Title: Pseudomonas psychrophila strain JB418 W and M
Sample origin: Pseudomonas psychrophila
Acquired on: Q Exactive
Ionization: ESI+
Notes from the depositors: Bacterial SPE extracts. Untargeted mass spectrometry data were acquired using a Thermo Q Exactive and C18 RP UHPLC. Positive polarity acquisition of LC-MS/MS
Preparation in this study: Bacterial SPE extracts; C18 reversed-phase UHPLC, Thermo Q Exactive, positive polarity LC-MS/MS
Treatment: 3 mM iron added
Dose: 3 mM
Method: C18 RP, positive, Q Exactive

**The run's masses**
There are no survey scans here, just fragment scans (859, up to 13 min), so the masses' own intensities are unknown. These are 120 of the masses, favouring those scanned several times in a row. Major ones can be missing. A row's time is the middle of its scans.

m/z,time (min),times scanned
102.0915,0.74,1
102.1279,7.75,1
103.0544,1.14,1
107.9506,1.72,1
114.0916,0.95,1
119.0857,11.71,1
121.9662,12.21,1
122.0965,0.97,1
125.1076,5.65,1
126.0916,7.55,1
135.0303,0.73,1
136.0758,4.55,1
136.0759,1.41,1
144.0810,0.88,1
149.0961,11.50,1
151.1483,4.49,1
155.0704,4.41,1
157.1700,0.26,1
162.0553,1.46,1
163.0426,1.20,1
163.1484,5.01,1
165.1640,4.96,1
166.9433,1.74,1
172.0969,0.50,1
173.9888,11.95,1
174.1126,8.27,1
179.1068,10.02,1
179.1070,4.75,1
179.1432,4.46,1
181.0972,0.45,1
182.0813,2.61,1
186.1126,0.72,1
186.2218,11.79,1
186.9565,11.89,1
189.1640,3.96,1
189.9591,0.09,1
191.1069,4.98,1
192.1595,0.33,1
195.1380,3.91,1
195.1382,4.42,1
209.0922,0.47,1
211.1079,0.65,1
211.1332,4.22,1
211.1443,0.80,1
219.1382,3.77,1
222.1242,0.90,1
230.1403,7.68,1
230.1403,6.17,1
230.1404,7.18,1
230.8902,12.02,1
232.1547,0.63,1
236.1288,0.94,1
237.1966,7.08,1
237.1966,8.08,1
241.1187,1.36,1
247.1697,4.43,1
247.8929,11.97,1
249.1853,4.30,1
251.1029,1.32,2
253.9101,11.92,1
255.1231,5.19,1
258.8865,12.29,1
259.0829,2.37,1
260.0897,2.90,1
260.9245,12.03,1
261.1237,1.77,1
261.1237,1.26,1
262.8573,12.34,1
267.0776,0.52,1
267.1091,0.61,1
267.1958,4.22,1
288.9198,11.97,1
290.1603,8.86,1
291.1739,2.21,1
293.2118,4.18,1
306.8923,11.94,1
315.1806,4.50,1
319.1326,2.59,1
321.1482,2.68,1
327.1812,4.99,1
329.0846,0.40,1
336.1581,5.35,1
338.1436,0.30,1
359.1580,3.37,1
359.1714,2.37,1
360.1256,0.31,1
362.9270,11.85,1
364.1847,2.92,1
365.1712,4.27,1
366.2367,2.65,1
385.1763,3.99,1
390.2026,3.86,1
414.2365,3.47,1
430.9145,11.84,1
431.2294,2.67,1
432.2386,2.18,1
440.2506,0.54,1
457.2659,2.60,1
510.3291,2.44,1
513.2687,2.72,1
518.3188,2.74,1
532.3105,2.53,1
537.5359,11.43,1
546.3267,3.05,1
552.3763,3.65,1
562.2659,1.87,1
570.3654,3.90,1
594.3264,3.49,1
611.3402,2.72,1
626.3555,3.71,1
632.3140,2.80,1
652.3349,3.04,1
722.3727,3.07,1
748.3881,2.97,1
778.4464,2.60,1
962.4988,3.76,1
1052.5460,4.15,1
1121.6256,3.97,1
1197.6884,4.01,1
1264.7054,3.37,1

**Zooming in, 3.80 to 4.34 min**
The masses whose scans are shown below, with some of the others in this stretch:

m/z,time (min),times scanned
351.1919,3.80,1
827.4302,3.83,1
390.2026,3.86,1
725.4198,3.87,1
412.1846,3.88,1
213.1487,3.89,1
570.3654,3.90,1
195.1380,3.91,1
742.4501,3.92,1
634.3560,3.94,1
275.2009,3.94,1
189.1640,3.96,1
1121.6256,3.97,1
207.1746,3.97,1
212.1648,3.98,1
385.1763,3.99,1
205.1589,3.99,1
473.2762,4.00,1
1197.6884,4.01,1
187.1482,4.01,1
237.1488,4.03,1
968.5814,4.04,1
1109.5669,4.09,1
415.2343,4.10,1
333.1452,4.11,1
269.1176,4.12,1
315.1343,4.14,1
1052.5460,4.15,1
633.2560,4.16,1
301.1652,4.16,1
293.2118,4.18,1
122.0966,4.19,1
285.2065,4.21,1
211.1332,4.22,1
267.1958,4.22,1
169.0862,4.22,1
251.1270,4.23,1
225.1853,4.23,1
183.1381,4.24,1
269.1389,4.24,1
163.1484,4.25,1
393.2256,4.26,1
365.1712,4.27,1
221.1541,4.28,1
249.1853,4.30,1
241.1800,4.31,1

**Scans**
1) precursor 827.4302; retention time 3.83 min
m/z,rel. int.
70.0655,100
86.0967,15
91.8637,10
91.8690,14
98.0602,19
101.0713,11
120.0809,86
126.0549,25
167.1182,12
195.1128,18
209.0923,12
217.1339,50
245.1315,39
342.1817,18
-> C40H59N8O11+; most likely C40H58N8O11 as [M+H]+. No structure assigned.

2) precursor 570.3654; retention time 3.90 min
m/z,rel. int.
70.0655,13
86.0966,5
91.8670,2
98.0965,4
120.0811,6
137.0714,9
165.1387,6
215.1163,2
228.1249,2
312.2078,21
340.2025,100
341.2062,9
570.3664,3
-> Tentative composition C31H48N5O5+. Another ion of the same compound would help confirm this.

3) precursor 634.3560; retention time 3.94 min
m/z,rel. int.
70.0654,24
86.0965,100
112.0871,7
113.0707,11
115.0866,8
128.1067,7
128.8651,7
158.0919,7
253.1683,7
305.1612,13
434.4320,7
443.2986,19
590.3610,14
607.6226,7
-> C30H48N7O8+; most likely C30H47N7O8 as [M+H]+. No structure assigned. Likely class: Carboxylic acids and derivatives.

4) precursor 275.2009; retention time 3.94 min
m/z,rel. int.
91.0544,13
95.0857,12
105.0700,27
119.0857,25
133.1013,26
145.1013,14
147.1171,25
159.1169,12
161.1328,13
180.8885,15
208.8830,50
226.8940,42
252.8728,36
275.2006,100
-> Ion formula C18H27O2+; adduct and structure open.

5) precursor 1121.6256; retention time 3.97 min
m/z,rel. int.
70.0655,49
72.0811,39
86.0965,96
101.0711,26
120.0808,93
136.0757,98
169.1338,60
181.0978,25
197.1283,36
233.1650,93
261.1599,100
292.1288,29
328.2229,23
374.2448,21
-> C56H85N10O14+; most likely C56H84N10O14 as [M+H]+. No structure assigned.

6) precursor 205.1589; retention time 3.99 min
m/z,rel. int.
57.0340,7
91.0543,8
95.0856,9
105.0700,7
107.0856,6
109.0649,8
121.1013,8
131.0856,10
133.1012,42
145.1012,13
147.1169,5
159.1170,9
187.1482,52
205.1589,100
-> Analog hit: b-Caryophyllene oxide | C=C1CCC2OC2(C)CCC2C1CC2(C)C | [M+H]+ | delta -16.0313 | -CH4. 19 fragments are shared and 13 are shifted. Likely C14H20O, observed as [M+H]+. Treat the relationship as a lead only.

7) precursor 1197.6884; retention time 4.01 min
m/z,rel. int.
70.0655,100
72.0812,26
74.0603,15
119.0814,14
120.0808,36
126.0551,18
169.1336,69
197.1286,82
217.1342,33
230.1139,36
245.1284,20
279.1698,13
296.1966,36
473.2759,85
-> Low-mass fragments fit 169.1336 C9H17N2O+, 126.0551 C6H8NO2+, 120.0808 C8H10N+, 72.0812 C4H10N+, 70.0655 C4H8N+. Possible markers: 120.0808 (phenylalanine immonium), 70.0655 (proline immonium).

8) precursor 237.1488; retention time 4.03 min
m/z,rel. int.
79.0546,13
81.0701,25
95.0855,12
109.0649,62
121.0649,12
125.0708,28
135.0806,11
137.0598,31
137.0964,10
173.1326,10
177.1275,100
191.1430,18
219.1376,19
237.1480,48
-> Ion formula C14H21O3+; adduct and structure open.

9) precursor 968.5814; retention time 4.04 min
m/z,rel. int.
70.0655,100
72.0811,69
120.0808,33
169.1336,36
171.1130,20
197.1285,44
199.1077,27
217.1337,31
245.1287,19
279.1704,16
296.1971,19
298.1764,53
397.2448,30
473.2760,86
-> Tentatively CC(C)CC(NC(=O)C(Cc1ccccc1)NC(=O)C1CCCN1C(=O)C1CCCN1C(=O)C(NC(=O)C(NC(=O)C(NC(=O)C1CCCN1C(=O)C(N)C(C)O)C(C)C)C(C)C)C(C)C)C(=O)O or a related isomer (C49H77N9O11, [M+H]+). Likely class: Polypeptides.
Structure candidates for C49H77N9O11 [M+H]+, most likely first:
- 29% CC(C)CC(NC(=O)C(Cc1ccccc1)NC(=O)C1CCCN1C(=O)C1CCCN1C(=O)C(NC(=O)C(NC(=O)C(NC(=O)C1CCCN1C(=O)C(N)C(C)O)C(C)C)C(C)C)C(C)C)C(=O)O
- 71% something else

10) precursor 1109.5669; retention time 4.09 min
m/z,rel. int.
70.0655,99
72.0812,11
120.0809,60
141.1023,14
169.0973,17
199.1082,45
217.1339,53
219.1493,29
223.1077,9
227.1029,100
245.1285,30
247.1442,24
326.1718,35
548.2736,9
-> Tentatively CC(NC(=O)C(NC(=O)C(N)Cc1ccccc1)C(C)C)C(=O)N1CCCC1C(=O)NC(Cc1ccccc1)C(=O)N1CCCC1C(=O)NC(CCC(=O)O)C(=O)NC(C(=O)NC(Cc1ccccc1)C(=O)NCC(=O)O)C(C)C or a related isomer (C57H76N10O13, [M+H]+). Likely class: Polypeptides.
Structure candidates for C57H76N10O13 [M+H]+, most likely first:
- 22% CC(NC(=O)C(NC(=O)C(N)Cc1ccccc1)C(C)C)C(=O)N1CCCC1C(=O)NC(Cc1ccccc1)C(=O)N1CCCC1C(=O)NC(CCC(=O)O)C(=O)NC(C(=O)NC(Cc1ccccc1)C(=O)NCC(=O)O)C(C)C
- 78% something else

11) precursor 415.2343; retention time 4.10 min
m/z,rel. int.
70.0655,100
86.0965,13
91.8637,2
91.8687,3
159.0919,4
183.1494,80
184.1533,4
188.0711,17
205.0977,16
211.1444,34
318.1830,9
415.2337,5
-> C22H31N4O4+; most likely C22H30N4O4 as [M+H]+. No structure assigned.
Structure candidates for C22H30N4O4 [M+H]+, most likely first:
- 23% CC(C)CC(NC(=O)C1CCCN1)C(=O)NC(Cc1c[nH]c2ccccc12)C(=O)O
- 10% CCC(C)C(NC(=O)C1CCCN1)C(=O)NC(Cc1c[nH]c2ccccc12)C(=O)O
- 67% something else

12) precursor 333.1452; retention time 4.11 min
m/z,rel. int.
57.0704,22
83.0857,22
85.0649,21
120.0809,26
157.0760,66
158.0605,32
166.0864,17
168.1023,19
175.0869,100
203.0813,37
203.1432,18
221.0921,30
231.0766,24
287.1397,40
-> C17H21N2O5+; most likely C17H20N2O5 as [M+H]+. No structure assigned.

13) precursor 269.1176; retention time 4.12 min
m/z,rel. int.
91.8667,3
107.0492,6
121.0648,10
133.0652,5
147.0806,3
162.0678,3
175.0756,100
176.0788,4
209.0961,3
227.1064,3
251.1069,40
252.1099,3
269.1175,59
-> Ion formula C17H17O3+; adduct and structure open.

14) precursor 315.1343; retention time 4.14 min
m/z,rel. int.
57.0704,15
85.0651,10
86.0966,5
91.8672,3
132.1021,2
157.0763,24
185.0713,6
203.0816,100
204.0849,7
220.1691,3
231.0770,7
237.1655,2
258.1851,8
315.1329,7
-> Tentative composition C17H19N2O4+.

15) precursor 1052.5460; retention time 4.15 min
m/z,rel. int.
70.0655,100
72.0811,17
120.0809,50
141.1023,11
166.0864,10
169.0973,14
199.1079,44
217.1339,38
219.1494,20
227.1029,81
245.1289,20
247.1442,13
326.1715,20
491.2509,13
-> Tentatively CC(NC(=O)C(NC(=O)C(N)Cc1ccccc1)C(C)C)C(=O)N1CCCC1C(=O)NC(Cc1ccccc1)C(=O)N1CCCC1C(=O)NC(CCC(=O)O)C(=O)NC(C(=O)NC(Cc1ccccc1)C(=O)O)C(C)C or a related isomer (C55H73N9O12, [M+H]+). Likely class: Carboxylic acids and derivatives.

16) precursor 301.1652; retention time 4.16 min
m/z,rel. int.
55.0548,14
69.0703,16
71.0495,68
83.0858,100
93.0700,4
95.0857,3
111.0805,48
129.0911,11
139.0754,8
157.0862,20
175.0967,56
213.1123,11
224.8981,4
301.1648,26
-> Tentative composition C15H25O6+.

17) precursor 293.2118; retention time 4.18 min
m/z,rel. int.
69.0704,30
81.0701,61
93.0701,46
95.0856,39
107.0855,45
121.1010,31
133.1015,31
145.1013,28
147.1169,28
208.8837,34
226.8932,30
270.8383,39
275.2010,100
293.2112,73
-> Ion formula C18H29O3+; adduct and structure open.
Structure candidates for C18H28O3 [M+H]+, most likely first:
- 6% FA 18:4+1O, CCC=CCC1C(=O)C=CC1CCCCCCCC(=O)O
- 94% something else

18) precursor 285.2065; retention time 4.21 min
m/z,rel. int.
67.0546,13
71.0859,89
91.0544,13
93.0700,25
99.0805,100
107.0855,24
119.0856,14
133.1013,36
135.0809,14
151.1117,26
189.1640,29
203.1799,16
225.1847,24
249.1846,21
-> Ion formula C16H29O4+; adduct and structure open.

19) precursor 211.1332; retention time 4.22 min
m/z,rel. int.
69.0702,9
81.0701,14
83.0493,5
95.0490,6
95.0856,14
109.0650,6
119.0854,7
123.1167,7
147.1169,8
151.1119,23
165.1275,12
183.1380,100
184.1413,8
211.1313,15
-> Ion formula C12H19O3+; adduct and structure open.

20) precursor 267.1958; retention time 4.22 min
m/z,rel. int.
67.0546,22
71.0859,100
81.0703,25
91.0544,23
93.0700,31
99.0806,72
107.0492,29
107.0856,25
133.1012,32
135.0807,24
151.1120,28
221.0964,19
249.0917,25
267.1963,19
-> Ion formula C16H27O3+; adduct and structure open.

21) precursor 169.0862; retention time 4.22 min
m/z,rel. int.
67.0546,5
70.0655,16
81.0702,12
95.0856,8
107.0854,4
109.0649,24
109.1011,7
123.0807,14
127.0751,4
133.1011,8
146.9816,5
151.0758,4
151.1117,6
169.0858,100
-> Precursor loses C2H2O to 127.0751, CH2O2 to 123.0807, C2H4O2 to 109.0649, C2H2O3 to 95.0856. Low-mass fragments fit 123.0807 C8H11O+, 109.1011 C8H13+, 109.0649 C7H9O+, 95.0856 C7H11+, 81.0702 C6H9+.

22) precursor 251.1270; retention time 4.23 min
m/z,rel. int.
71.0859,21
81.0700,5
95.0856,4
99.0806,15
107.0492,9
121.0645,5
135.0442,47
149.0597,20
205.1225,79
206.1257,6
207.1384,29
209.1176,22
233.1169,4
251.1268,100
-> Precursor loses C2H2O to 209.1176, CH2O2 to 205.1225. C14H19O4+; most likely C14H18O4 as [M+H]+. No structure assigned.

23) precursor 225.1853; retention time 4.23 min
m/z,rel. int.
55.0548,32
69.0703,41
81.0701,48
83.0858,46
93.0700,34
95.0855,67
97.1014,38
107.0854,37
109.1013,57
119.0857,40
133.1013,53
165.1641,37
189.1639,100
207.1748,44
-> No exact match. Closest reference: 16-hydroxypalmitic acid, O=C(O)CCCCCCCCCCCCCCCO ([M+H-H2O]+ 255.2319), shifted by -30.0470 (-C2H6). 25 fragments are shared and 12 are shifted. Ion formula C14H25O2+. The link is tentative.

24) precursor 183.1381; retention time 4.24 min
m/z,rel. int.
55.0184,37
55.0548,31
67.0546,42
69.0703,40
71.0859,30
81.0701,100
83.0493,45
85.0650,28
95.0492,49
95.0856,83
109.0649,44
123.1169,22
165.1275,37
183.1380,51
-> Ion formula C11H19O2+; adduct and structure open.

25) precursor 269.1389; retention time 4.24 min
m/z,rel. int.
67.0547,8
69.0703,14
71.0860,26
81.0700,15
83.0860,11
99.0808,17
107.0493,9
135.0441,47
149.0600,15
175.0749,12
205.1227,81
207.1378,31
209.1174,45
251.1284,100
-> Ion formula C14H21O5+; adduct and structure open.

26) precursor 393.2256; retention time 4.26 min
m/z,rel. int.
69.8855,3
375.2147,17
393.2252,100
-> Precursor loses H2O to 375.2147. C20H34NaO6+; most likely C20H34O6 as [M+Na]+. No structure assigned. This scan alone may not settle the call.
Structure candidates for C20H34O6 [M+Na]+, most likely first:
- 31% 6-keto-PGF1a, CCCCCC(O)C=CC1C(O)CC(O)C1CC(=O)CCCCC(=O)O
- 3% grayanotoxin III, CC1(O)CC23CC(O)C4(O)C(CC(O)C4(C)C)C(C)(O)C2CCC1C3O
- 66% something else

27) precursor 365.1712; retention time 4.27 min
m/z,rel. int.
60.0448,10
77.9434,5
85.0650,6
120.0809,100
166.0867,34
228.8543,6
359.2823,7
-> Ion formula C18H25N2O6+; adduct and structure open.

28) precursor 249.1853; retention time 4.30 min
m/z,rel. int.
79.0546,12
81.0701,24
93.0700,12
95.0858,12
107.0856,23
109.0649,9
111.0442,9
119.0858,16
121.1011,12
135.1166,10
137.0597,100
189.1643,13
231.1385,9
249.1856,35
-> Ion formula C16H25O2+; adduct and structure open.

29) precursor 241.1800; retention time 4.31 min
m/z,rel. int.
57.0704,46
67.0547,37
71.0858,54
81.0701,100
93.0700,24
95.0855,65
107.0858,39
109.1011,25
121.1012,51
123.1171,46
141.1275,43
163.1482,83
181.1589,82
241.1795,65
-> Ion formula C14H25O3+; adduct and structure open.

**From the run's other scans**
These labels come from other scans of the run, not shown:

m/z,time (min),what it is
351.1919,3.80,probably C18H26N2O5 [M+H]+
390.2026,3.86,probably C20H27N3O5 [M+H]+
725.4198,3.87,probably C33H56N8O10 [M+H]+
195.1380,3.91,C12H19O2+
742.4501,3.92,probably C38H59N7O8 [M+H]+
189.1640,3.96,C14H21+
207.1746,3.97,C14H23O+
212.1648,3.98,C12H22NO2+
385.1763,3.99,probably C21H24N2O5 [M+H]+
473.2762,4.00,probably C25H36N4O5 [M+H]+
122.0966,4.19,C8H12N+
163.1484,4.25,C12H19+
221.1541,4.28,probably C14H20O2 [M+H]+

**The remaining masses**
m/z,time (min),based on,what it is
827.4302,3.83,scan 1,probably C40H58N8O11 [M+H]+
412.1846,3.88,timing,probably [M+Na]+ of the molecule that gives 390.2026 (C20H27N3O5)
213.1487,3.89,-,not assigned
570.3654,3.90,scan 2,tentatively C31H48N5O5+
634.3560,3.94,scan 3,probably C30H47N7O8 [M+H]+
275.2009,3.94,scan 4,C18H27O2+
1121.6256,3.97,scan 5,probably C56H84N10O14 [M+H]+
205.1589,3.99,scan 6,probably C14H20O [M+H]+
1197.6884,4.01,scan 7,not assigned
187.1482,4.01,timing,probably [M+H-H2O]+ of the molecule that gives 205.1589 (C14H20O)
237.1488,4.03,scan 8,C14H21O3+
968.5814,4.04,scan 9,"tentatively CC(C)CC(NC(=O)C(Cc1ccccc1)NC(=O)C1CCCN1C(=O)C1CCCN1C(=O)C(NC(=O)C(NC(=O)C(NC(=O)C1CCCN1C(=O)C(N)C(C)O)C(C)C)C(C)C)C(C)C)C(=O)O or an isomer, C49H77N9O11 [M+H]+"
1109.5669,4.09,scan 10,"tentatively CC(NC(=O)C(NC(=O)C(N)Cc1ccccc1)C(C)C)C(=O)N1CCCC1C(=O)NC(Cc1ccccc1)C(=O)N1CCCC1C(=O)NC(CCC(=O)O)C(=O)NC(C(=O)NC(Cc1ccccc1)C(=O)NCC(=O)O)C(C)C or an isomer, C57H76N10O13 [M+H]+"
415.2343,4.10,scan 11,probably C22H30N4O4 [M+H]+
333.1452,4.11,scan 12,probably C17H20N2O5 [M+H]+
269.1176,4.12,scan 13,C17H17O3+
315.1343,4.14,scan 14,tentatively C17H19N2O4+
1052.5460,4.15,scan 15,"tentatively CC(NC(=O)C(NC(=O)C(N)Cc1ccccc1)C(C)C)C(=O)N1CCCC1C(=O)NC(Cc1ccccc1)C(=O)N1CCCC1C(=O)NC(CCC(=O)O)C(=O)NC(C(=O)NC(Cc1ccccc1)C(=O)O)C(C)C or an isomer, C55H73N9O12 [M+H]+"
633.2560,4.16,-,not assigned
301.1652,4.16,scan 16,tentatively C15H25O6+
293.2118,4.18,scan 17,C18H29O3+
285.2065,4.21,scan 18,C16H29O4+
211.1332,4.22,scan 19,C12H19O3+
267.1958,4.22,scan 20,C16H27O3+
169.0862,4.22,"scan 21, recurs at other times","not assigned (perhaps background, or a peak's tail)"
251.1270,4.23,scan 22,probably C14H18O4 [M+H]+
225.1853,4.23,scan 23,C14H25O2+
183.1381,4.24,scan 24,C11H19O2+
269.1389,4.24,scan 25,C14H21O5+
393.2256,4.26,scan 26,probably C20H34O6 [M+Na]+
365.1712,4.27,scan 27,C18H25N2O6+
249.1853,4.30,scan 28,C16H25O2+
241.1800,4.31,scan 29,C14H25O3+

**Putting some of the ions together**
- At 3.86 min, 2 masses probably come from one molecule, C20H27N3O5: 390.2026 [M+H]+ and 412.1846 [M+Na]+.
- At 3.99 min, 2 masses probably come from one molecule, C14H20O: 205.1589 [M+H]+ and 187.1482 [M+H-H2O]+.